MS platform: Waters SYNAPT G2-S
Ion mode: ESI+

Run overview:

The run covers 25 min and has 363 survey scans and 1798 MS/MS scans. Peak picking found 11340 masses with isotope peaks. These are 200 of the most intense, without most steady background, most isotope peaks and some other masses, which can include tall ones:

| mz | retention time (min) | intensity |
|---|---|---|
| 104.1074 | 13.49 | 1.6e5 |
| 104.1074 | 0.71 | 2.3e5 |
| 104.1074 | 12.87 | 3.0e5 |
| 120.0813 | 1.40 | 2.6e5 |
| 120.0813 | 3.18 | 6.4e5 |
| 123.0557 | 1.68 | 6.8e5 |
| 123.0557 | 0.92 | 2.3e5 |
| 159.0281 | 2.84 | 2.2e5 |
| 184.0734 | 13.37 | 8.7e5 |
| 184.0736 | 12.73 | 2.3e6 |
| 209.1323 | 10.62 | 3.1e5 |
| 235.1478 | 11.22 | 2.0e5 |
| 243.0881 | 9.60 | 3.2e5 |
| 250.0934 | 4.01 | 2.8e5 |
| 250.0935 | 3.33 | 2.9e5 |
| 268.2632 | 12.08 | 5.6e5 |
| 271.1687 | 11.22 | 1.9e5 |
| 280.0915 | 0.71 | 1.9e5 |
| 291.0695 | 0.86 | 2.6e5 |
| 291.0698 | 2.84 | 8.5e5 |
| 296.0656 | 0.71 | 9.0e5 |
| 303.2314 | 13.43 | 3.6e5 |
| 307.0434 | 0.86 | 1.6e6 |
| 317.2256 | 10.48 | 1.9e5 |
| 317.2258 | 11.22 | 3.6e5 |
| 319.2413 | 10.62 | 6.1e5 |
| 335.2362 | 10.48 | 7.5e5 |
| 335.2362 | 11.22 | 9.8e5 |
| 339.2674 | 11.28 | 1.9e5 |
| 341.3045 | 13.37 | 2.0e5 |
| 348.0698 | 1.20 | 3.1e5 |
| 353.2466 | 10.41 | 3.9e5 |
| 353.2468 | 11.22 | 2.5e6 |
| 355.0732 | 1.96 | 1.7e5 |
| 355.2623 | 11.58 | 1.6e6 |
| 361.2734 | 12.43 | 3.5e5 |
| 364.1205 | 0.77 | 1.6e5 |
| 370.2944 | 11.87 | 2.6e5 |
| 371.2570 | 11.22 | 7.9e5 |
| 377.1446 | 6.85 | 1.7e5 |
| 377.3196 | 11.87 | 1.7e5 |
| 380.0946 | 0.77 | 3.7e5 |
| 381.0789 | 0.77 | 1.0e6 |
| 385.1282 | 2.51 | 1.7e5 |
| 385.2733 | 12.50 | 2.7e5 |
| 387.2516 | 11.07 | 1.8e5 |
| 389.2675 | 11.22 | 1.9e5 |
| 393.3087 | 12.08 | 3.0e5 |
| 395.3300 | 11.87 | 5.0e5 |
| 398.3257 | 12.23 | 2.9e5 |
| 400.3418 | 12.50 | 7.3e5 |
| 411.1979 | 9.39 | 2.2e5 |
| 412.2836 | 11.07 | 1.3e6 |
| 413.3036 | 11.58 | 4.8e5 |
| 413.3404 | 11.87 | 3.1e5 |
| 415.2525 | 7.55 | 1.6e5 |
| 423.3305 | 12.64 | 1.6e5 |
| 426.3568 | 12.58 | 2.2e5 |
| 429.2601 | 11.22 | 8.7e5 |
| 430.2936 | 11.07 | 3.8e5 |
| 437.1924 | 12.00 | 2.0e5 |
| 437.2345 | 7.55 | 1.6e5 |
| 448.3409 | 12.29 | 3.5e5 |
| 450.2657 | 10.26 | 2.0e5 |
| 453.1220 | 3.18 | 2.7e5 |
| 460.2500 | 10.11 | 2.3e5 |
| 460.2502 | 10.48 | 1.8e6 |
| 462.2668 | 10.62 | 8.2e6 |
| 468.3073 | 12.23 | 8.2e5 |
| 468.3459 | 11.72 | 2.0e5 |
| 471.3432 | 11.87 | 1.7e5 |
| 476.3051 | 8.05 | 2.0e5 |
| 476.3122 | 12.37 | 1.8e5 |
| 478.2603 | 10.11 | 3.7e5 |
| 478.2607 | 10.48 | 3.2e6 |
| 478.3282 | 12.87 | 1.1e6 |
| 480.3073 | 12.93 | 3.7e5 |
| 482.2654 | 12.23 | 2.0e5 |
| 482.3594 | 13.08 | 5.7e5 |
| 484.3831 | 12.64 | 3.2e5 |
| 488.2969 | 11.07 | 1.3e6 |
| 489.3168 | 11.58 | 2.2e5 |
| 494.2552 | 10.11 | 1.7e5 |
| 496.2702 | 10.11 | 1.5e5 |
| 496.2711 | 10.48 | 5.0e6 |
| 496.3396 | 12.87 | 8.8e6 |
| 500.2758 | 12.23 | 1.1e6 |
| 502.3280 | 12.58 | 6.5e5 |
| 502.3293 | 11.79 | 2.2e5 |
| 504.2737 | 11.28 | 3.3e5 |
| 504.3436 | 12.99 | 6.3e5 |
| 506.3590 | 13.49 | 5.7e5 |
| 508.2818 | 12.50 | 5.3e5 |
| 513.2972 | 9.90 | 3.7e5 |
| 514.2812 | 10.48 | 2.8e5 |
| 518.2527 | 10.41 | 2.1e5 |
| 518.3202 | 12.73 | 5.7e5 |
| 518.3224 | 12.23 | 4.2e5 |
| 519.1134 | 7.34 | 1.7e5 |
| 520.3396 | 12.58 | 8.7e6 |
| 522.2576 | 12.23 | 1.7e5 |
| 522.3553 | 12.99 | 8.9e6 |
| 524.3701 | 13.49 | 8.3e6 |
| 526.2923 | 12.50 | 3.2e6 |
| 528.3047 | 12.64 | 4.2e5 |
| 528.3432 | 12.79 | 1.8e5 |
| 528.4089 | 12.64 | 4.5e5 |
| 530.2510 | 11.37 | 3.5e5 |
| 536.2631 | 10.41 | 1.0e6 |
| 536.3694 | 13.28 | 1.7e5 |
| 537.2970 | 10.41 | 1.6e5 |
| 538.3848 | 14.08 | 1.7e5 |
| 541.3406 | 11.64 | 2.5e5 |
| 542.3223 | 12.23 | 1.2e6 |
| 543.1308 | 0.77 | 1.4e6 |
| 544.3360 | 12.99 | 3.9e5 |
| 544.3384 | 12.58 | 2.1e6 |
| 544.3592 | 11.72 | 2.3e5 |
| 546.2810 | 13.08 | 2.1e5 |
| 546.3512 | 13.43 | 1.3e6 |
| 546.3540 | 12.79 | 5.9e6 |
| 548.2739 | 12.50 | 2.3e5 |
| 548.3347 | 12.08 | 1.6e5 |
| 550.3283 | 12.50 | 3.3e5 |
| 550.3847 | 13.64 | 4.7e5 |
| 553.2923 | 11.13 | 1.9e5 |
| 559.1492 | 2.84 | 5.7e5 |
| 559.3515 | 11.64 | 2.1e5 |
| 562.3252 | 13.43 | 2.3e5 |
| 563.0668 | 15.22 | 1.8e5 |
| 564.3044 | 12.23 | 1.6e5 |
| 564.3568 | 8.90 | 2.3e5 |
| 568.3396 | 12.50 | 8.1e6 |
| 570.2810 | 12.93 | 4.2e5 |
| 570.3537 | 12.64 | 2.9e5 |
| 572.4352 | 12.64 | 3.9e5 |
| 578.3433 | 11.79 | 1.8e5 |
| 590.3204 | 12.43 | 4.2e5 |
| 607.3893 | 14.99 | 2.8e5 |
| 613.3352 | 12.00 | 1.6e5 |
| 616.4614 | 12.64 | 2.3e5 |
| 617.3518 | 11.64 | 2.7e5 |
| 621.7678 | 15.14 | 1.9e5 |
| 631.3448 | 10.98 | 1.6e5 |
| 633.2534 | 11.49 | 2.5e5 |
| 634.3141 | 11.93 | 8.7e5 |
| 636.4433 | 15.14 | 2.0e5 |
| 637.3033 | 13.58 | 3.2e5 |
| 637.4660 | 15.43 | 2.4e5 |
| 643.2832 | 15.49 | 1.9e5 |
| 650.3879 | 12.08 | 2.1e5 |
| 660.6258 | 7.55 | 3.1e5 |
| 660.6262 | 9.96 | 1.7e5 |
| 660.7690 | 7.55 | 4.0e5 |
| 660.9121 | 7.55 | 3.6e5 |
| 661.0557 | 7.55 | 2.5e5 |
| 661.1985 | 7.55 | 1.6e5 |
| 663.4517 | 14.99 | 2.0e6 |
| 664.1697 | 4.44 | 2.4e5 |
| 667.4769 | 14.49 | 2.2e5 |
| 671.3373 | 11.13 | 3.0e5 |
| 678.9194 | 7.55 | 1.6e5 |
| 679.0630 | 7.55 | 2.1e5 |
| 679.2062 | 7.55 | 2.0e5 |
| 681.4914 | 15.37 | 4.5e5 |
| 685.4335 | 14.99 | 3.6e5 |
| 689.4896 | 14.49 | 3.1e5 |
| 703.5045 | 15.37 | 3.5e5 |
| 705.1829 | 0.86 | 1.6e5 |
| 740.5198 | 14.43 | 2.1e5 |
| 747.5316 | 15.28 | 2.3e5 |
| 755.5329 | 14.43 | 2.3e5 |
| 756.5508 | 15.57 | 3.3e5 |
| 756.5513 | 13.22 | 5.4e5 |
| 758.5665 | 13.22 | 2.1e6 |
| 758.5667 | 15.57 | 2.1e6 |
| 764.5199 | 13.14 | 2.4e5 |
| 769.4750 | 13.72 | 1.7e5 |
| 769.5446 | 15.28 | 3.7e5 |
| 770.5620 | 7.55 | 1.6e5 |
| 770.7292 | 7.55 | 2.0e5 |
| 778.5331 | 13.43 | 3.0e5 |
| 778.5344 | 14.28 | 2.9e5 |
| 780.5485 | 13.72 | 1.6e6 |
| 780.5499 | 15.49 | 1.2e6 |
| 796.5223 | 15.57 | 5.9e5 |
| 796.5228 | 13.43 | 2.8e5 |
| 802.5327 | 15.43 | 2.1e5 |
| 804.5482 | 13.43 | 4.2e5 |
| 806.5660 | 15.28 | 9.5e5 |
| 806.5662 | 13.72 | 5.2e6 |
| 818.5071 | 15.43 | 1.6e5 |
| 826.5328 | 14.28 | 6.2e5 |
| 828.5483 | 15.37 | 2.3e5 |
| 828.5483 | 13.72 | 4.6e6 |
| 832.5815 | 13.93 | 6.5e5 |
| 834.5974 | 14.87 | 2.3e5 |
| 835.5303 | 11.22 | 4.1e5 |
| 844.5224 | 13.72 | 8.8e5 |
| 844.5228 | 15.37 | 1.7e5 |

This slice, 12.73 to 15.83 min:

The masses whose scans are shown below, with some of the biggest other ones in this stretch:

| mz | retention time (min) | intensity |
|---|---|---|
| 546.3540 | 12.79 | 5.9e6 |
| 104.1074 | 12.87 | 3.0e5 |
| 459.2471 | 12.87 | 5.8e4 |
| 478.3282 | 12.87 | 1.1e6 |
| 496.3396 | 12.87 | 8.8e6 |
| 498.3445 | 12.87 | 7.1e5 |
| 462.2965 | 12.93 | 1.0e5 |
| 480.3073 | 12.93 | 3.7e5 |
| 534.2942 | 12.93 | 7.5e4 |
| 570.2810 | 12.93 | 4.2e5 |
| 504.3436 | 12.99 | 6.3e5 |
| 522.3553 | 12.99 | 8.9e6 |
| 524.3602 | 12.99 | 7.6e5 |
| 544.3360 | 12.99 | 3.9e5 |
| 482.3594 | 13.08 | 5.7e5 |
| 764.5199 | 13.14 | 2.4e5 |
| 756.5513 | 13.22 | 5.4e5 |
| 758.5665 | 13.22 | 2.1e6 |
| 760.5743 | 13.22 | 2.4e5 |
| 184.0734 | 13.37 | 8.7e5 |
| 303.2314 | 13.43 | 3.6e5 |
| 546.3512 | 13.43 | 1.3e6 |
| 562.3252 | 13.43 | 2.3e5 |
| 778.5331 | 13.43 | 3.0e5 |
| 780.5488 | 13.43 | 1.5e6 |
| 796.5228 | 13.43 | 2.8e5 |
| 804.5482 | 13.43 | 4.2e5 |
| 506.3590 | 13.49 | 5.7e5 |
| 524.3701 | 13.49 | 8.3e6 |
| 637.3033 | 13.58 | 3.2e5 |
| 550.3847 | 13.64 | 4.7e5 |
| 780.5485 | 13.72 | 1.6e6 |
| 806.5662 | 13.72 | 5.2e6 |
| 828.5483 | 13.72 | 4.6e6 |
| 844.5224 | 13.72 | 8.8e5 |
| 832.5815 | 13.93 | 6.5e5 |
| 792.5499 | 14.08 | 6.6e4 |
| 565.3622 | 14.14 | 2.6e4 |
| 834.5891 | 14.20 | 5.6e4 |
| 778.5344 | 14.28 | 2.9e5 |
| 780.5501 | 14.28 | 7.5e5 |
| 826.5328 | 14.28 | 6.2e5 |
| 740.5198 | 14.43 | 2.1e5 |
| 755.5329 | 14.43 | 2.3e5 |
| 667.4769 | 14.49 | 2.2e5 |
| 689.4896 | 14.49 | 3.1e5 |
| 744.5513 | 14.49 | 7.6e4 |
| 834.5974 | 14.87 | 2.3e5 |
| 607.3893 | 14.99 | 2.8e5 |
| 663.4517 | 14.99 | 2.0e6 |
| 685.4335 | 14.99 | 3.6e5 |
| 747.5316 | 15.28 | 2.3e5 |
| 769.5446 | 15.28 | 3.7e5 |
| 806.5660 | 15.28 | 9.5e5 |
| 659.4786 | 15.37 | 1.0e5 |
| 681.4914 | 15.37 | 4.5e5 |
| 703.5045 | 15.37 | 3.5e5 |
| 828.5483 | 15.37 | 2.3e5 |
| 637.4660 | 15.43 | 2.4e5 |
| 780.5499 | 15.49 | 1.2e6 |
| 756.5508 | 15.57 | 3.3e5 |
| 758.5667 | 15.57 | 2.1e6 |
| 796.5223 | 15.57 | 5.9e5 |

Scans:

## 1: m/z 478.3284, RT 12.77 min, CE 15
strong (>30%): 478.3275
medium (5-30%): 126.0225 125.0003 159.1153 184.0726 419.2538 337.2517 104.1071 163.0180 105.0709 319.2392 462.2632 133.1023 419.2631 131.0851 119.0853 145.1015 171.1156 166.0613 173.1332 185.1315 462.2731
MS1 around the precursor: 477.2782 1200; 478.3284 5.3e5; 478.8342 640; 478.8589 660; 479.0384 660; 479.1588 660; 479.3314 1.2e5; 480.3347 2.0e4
Low-mass fragments fit 173.1332 C13H17+, 145.1015 C11H13+, 133.1023 C10H13+, 119.0853 C9H11+, 105.0709 C8H9+, 104.1071 C5H14NO+. Commonly read as 104.1071 (choline), though other structures fit. No confident formula. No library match.

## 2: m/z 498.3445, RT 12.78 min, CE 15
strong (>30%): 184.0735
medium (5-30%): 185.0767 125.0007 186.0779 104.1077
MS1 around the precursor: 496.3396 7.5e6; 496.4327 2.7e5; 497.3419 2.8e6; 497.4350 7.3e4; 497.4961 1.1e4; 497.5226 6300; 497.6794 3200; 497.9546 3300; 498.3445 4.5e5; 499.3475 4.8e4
The ion is C24H51NO7P+. Class: Glycerophospholipids. The selected precursor is its M+2 isotope peak.

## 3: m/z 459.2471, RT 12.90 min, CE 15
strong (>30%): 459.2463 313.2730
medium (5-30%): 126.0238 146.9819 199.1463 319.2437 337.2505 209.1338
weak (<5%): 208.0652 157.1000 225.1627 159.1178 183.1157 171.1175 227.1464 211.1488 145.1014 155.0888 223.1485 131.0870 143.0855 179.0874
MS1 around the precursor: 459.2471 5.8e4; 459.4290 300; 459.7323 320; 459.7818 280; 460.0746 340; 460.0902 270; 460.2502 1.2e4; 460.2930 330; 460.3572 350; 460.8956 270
Low-mass fragments fit 171.1175 C13H15+, 159.1178 C12H15+, 145.1014 C11H13+, 143.0855 C11H11+. No confident formula. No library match.

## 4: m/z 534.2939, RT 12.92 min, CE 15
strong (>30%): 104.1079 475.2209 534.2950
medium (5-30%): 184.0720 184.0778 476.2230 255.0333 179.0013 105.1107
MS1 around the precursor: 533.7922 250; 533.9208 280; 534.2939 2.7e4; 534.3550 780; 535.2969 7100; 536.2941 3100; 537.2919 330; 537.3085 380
Probably LPC 16:0, C24H50NO7P, as [M+K]+.
Fragment ions: 534.2950 C24H50KNO7P+ (precursor); 104.1079 C5H14NO+

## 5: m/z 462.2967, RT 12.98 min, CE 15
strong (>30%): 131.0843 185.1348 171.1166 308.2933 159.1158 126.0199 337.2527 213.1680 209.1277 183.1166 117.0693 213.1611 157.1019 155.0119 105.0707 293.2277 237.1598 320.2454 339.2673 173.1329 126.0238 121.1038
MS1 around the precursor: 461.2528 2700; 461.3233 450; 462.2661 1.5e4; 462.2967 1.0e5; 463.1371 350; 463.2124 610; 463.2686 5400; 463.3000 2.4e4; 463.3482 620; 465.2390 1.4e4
Ion formula probably C23H45NO6P+. Another ion of the same compound would help confirm this.

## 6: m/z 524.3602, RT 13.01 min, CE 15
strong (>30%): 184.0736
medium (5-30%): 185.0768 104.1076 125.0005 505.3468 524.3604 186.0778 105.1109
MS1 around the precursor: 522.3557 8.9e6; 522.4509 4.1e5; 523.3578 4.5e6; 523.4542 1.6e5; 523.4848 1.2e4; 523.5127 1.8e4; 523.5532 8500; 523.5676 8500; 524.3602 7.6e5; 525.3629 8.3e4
Ion formula probably C26H53NO7P+. Class: Glycerophospholipids. The selected precursor is its M+2 isotope peak.

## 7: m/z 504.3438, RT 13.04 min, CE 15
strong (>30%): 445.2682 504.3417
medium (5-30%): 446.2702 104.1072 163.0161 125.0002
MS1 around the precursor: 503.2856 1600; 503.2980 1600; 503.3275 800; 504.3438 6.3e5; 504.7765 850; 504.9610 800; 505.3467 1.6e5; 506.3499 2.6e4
A weak lead: LPC O-16:0, C24H52NO6P, [M+Na]+.
Fragment ions: 504.3417 C24H52NNaO6P+ (precursor); 445.2682 C21H43NaO6P+ (C3H9N lost); 104.1072 C5H14NO+

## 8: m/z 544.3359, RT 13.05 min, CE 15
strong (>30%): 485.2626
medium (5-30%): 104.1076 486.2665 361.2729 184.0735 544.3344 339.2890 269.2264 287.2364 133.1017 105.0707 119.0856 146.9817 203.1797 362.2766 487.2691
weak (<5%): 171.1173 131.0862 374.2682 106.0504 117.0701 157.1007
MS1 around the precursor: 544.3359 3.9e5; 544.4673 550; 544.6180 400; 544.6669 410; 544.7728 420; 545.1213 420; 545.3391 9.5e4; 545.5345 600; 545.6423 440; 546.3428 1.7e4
The ion is C26H52NNaO7P+.

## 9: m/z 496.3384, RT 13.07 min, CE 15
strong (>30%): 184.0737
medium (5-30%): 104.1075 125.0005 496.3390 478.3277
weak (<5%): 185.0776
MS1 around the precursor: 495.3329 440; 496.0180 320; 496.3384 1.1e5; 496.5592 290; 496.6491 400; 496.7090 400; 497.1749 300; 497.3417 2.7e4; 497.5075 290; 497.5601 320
Elutes with scan 4, and together they fit one molecule, C24H50NO7P, as [M+K]+ there and [M+H]+ here. Fragments are those of a lysophosphatidylcholine. Mass fits LPC 16:0, C24H50NO7P, as [M+H]+.
Fragment ions: 496.3390 C24H51NO7P+ (precursor); 184.0737 C5H15NO4P+; 125.0005 C2H6O4P+; 104.1075 C5H14NO+

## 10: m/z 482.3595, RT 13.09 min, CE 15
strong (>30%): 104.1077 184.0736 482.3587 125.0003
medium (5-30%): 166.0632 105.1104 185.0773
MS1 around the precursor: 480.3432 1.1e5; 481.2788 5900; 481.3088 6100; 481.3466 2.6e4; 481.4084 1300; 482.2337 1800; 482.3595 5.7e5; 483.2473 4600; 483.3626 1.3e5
Candidate ion formulas, none certain: C24H53NO6P+ 0.85. The first would be C24H52NO6P as [M+H]+. If C24H53NO6P+: peaks explained: 184.0736 C5H15NO4P+, 166.0632 C5H13NO3P+, 125.0003 C2H6O4P+, 104.1077 C5H14NO+. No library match.

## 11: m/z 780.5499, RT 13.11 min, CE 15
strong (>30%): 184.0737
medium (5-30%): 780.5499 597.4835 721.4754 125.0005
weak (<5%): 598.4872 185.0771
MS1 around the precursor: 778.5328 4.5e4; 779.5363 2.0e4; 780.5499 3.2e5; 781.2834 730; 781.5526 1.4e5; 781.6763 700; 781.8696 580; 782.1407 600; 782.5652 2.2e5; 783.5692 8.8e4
Ion formula probably C42H80NNaO8P+. Class: Glycerophospholipids.

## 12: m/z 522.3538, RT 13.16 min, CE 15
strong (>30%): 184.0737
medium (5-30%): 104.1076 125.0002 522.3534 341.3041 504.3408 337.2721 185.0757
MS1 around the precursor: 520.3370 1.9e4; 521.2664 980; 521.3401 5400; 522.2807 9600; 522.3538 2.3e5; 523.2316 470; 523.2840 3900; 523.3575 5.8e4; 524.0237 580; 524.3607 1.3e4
Lipid: LPC 18:1 (C26H52NO7P, [M+H]+).
Fragment ions: 522.3534 C26H53NO7P+ (precursor); 184.0737 C5H15NO4P+; 125.0002 C2H6O4P+; 104.1076 C5H14NO+

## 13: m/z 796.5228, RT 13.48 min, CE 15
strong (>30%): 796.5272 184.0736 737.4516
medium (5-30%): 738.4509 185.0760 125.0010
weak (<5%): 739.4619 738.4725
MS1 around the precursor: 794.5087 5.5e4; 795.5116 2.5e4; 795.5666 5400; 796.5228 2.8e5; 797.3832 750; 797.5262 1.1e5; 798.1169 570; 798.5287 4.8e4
A weak lead: PC 34:2, C42H80NO8P, [M+K]+. Another ion of the same compound would help confirm this.
Fragment ions: 796.5272 C42H80KNO8P+ (precursor); 738.4509 C38H70KNO8P+ (C4H10 lost); 737.4516 C39H71KO8P+ (C3H9N lost)

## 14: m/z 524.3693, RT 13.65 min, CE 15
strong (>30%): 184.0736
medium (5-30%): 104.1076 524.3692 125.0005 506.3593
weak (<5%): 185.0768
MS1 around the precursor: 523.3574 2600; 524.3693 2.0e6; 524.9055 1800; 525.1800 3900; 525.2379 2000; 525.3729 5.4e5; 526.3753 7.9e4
Level 3: LPC 18:0 | C26H54NO7P | [M+H]+.
Fragment ions: 524.3692 C26H55NO7P+ (precursor); 184.0736 C5H15NO4P+; 125.0005 C2H6O4P+; 104.1076 C5H14NO+

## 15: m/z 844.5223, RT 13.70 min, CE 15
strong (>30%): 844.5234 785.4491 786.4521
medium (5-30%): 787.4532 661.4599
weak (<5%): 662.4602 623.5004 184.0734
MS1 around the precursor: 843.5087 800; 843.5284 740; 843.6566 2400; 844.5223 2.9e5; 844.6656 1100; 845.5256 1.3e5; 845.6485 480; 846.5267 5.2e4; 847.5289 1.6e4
The ion is C46H80KNO8P+. Another ion of the same compound would help confirm this.

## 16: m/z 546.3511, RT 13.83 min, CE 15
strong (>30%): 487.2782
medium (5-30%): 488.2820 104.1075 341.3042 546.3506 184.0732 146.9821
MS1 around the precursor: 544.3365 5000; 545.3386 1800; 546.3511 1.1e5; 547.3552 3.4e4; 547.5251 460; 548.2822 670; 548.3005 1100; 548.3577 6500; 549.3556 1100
Comes out with scan 14, and the two masses fit one molecule, C26H54NO7P, as [M+H]+ there and [M+Na]+ here. That would make the ion C26H54NNaO7P+.

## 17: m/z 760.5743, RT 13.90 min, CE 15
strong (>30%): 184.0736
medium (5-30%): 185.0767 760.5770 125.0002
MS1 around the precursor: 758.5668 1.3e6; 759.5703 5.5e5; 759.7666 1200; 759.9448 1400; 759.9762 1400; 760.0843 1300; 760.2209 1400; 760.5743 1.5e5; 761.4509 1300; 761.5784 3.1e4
A weak lead: PC 34:2, C42H80NO8P, [M+H]+. The selected precursor is its M+2 isotope peak.

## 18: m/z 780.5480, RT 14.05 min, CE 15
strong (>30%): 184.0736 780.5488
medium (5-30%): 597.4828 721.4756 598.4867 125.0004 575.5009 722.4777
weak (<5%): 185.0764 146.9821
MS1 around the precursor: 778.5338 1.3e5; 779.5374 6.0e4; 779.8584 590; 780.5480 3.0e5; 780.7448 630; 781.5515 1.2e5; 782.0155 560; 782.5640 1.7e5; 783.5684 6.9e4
Ion formula probably C42H80NNaO8P+. Class: Glycerophospholipids.
Fragment ions: 780.5488 C42H80NNaO8P+ (precursor); 575.5009 C35H68NaO4+; 146.9821 C2H5NaO4P+

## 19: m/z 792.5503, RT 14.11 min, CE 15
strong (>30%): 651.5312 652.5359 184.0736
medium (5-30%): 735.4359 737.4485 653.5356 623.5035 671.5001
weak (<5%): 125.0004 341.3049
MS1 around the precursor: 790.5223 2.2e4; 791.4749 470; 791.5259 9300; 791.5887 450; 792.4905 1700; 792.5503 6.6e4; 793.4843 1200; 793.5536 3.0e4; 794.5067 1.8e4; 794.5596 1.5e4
The ion is C45H79NO8P+. Class: Glycerophospholipids.
Fragment ions: 671.5001 C38H72O7P+; 341.3049 C21H41O3+; 184.0736 C5H15NO4P+; 125.0004 C2H6O4P+

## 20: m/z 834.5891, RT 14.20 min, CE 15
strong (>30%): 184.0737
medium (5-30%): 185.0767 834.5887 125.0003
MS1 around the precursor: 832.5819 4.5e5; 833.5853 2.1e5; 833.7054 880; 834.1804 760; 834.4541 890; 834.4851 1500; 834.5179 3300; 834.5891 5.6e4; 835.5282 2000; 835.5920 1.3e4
Probably PC 40:7, C48H82NO8P, as [M+H]+. The selected precursor is its M+2 isotope peak.

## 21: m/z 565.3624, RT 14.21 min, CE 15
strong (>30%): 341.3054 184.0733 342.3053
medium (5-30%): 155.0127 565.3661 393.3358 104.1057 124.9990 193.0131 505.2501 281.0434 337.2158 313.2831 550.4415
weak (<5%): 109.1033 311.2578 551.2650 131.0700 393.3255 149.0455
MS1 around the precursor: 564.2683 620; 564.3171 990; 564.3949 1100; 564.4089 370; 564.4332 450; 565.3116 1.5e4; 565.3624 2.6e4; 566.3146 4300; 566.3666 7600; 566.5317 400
Candidate ion formulas, none certain: C26H53N4O7S+ 0.36. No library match.

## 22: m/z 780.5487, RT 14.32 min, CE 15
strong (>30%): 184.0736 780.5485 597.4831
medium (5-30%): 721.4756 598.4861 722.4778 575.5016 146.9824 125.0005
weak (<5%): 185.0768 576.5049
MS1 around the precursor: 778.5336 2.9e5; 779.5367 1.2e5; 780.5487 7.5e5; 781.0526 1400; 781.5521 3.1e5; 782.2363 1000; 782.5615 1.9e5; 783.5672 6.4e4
No confident formula. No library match. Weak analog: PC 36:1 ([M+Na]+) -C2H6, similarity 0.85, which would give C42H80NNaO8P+.

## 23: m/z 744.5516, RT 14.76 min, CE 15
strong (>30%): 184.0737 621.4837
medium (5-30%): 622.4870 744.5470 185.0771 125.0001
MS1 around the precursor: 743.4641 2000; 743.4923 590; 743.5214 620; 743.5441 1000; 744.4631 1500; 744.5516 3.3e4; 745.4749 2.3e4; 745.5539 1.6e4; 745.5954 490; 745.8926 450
Likely formula C41H78NO8P ([M+H]+, ion C41H79NO8P+). Class: Glycerophospholipids.
Fragment ions: 184.0737 C5H15NO4P+; 125.0001 C2H6O4P+

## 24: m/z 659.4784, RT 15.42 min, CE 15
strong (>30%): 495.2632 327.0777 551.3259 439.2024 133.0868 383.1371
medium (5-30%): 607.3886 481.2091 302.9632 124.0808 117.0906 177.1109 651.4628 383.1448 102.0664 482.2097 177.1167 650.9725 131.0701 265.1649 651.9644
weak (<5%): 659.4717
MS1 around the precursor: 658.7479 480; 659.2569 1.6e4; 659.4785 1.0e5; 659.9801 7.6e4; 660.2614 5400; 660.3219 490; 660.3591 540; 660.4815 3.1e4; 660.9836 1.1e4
Low-mass fragments fit 133.0868 C6H13O3+, 102.0664 C3H8N3O+. Commonly read as 133.0868 (polyethylene glycol unit), though other structures fit. No confident formula. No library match. The spectrum may be mixed.

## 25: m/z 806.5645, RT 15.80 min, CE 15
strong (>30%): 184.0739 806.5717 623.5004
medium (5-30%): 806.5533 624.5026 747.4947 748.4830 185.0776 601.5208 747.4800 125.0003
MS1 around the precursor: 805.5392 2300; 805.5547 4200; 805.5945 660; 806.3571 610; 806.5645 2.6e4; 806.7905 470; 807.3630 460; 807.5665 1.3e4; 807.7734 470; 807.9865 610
Likely formula C46H80NO8P ([M+H]+, ion C46H81NO8P+). Class: Glycerophospholipids.
Fragment ions: 806.5717 C46H81NO8P+ (precursor); 747.4947 C43H72O8P+ (C3H9N lost); 623.5004 C34H72O7P+; 601.5208 C39H69O4+; 184.0739 C5H15NO4P+; 125.0003 C2H6O4P+

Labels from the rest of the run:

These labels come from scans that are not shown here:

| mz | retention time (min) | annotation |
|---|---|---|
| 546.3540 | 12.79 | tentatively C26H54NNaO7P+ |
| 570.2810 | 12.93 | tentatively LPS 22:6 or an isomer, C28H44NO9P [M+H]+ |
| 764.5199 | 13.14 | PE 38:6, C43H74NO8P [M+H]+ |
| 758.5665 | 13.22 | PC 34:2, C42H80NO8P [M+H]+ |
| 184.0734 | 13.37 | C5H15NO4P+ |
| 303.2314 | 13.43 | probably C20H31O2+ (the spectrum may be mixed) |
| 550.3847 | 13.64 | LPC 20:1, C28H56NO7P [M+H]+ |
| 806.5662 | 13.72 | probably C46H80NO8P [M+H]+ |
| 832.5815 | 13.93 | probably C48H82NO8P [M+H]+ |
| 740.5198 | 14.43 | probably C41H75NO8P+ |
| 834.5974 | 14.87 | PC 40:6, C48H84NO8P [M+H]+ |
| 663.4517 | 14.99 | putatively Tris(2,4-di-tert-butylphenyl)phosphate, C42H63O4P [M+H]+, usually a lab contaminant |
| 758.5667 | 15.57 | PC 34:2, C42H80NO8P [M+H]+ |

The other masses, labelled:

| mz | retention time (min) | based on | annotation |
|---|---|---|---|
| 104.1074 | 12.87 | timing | probably an in-source fragment of the molecule that gives 496.3396 (LPC 16:0) |
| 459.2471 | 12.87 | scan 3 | unassigned |
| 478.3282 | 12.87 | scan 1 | unassigned |
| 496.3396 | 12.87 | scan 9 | LPC 16:0, C24H50NO7P [M+H]+ |
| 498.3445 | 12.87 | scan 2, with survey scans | probably an isotope peak of 496.3396 |
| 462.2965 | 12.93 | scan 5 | tentatively C23H45NO6P+ |
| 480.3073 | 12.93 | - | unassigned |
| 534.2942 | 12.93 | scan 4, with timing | probably [M+K]+ of the molecule that gives 496.3396 (LPC 16:0) |
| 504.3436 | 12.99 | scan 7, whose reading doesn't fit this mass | unassigned |
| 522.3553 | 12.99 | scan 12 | LPC 18:1, C26H52NO7P [M+H]+ |
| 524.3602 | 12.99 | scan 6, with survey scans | probably an isotope peak of 522.3553 |
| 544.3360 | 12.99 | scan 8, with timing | probably [M+Na]+ of the molecule that gives 522.3553 (LPC 18:1) |
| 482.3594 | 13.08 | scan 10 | unassigned |
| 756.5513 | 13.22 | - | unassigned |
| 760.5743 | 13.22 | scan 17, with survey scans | probably an isotope peak of 758.5665 |
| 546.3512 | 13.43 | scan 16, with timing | probably [M+Na]+ of the molecule that gives 524.3701 (LPC 18:0) |
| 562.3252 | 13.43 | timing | probably [M+K]+ of the molecule that gives 524.3701 (LPC 18:0) |
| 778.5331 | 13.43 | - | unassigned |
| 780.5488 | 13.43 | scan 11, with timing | probably [M+Na]+ of the molecule that gives 796.5228 (tentatively PC 34:2) |
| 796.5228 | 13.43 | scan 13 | tentatively PC 34:2, C42H80NO8P [M+K]+ |
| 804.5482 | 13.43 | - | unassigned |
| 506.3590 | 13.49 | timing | probably [M+H-H2O]+ of the molecule that gives 524.3701 (LPC 18:0) |
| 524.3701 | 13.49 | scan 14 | LPC 18:0, C26H54NO7P [M+H]+ |
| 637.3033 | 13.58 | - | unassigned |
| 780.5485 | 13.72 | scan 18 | tentatively C42H80NNaO8P+ |
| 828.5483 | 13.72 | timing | probably [M+Na]+ of the molecule that gives 806.5662 (C46H80NO8P) |
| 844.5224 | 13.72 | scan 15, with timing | probably [M+K]+ of the molecule that gives 806.5662 (C46H80NO8P) |
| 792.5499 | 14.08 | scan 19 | C45H79NO8P+ |
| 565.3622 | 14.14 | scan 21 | unassigned |
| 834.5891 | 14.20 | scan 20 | perhaps an isotope peak of C48H83NO8P+ |
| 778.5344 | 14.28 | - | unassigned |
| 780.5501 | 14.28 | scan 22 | unassigned |
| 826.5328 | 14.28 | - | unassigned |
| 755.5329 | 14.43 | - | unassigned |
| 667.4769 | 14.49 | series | likely a PEG-type polymer or detergent, one of a series 44.026 Da apart in neutral mass |
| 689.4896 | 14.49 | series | likely a PEG-type polymer or detergent, one of a series 44.026 Da apart in neutral mass |
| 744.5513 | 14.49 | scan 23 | probably C41H78NO8P [M+H]+ |
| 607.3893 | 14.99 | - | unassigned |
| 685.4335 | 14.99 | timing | probably [M+Na]+ of the molecule that gives 663.4517 (putatively Tris(2,4-di-tert-butylphenyl)phosphate), usually a lab contaminant |
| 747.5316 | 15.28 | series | likely a PEG-type polymer or detergent, one of a series 44.026 Da apart in neutral mass |
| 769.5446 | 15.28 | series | likely a PEG-type polymer or detergent, one of a series 44.026 Da apart in neutral mass |
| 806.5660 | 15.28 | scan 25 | probably C46H80NO8P [M+H]+ |
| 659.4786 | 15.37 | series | likely a PEG-type polymer or detergent, one of a series 44.026 Da apart in neutral mass |
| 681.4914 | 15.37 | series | likely a PEG-type polymer or detergent, one of a series 44.026 Da apart in neutral mass |
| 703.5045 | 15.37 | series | likely a PEG-type polymer or detergent, one of a series 44.026 Da apart in neutral mass |
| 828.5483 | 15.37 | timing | probably [M+Na]+ of the molecule that gives 806.5660 (C46H80NO8P) |
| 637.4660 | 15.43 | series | likely a PEG-type polymer or detergent, one of a series 44.026 Da apart in neutral mass |
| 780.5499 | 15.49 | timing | probably [M+Na]+ of the molecule that gives 758.5667 (PC 34:2) |
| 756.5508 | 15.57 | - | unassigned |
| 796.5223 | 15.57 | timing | probably [M+K]+ of the molecule that gives 758.5667 (PC 34:2) |

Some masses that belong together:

- At 12.87 min, 3 masses probably come from one molecule, LPC 16:0 (C24H50NO7P): 496.3396 [M+H]+, 534.2942 [M+K]+ and 104.1074 fragment.
- At 12.99 min, 2 masses probably come from one molecule, LPC 18:1 (C26H52NO7P): 522.3553 [M+H]+ and 544.3360 [M+Na]+.
- At 13.43 min, 2 masses probably come from one molecule, tentatively PC 34:2 (C42H80NO8P): 796.5228 [M+K]+ and 780.5488 [M+Na]+.
- At 13.49 min, 4 masses probably come from one molecule, LPC 18:0 (C26H54NO7P): 524.3701 [M+H]+, 546.3512 [M+Na]+, 562.3252 [M+K]+ and 506.3590 [M+H-H2O]+.
- At 13.72 min, 3 masses probably come from one molecule, C46H80NO8P: 806.5662 [M+H]+, 828.5483 [M+Na]+ and 844.5224 [M+K]+.
- At 14.99 min, 2 masses probably come from one molecule, putatively Tris(2,4-di-tert-butylphenyl)phosphate (C42H63O4P), usually a lab contaminant: 663.4517 [M+H]+ and 685.4335 [M+Na]+.
- At 15.28 min, 2 masses probably come from one molecule, C46H80NO8P: 806.5660 [M+H]+ and 828.5483 [M+Na]+.
- At 15.57 min, 3 masses probably come from one molecule, PC 34:2 (C42H80NO8P): 758.5667 [M+H]+, 780.5499 [M+Na]+ and 796.5223 [M+K]+.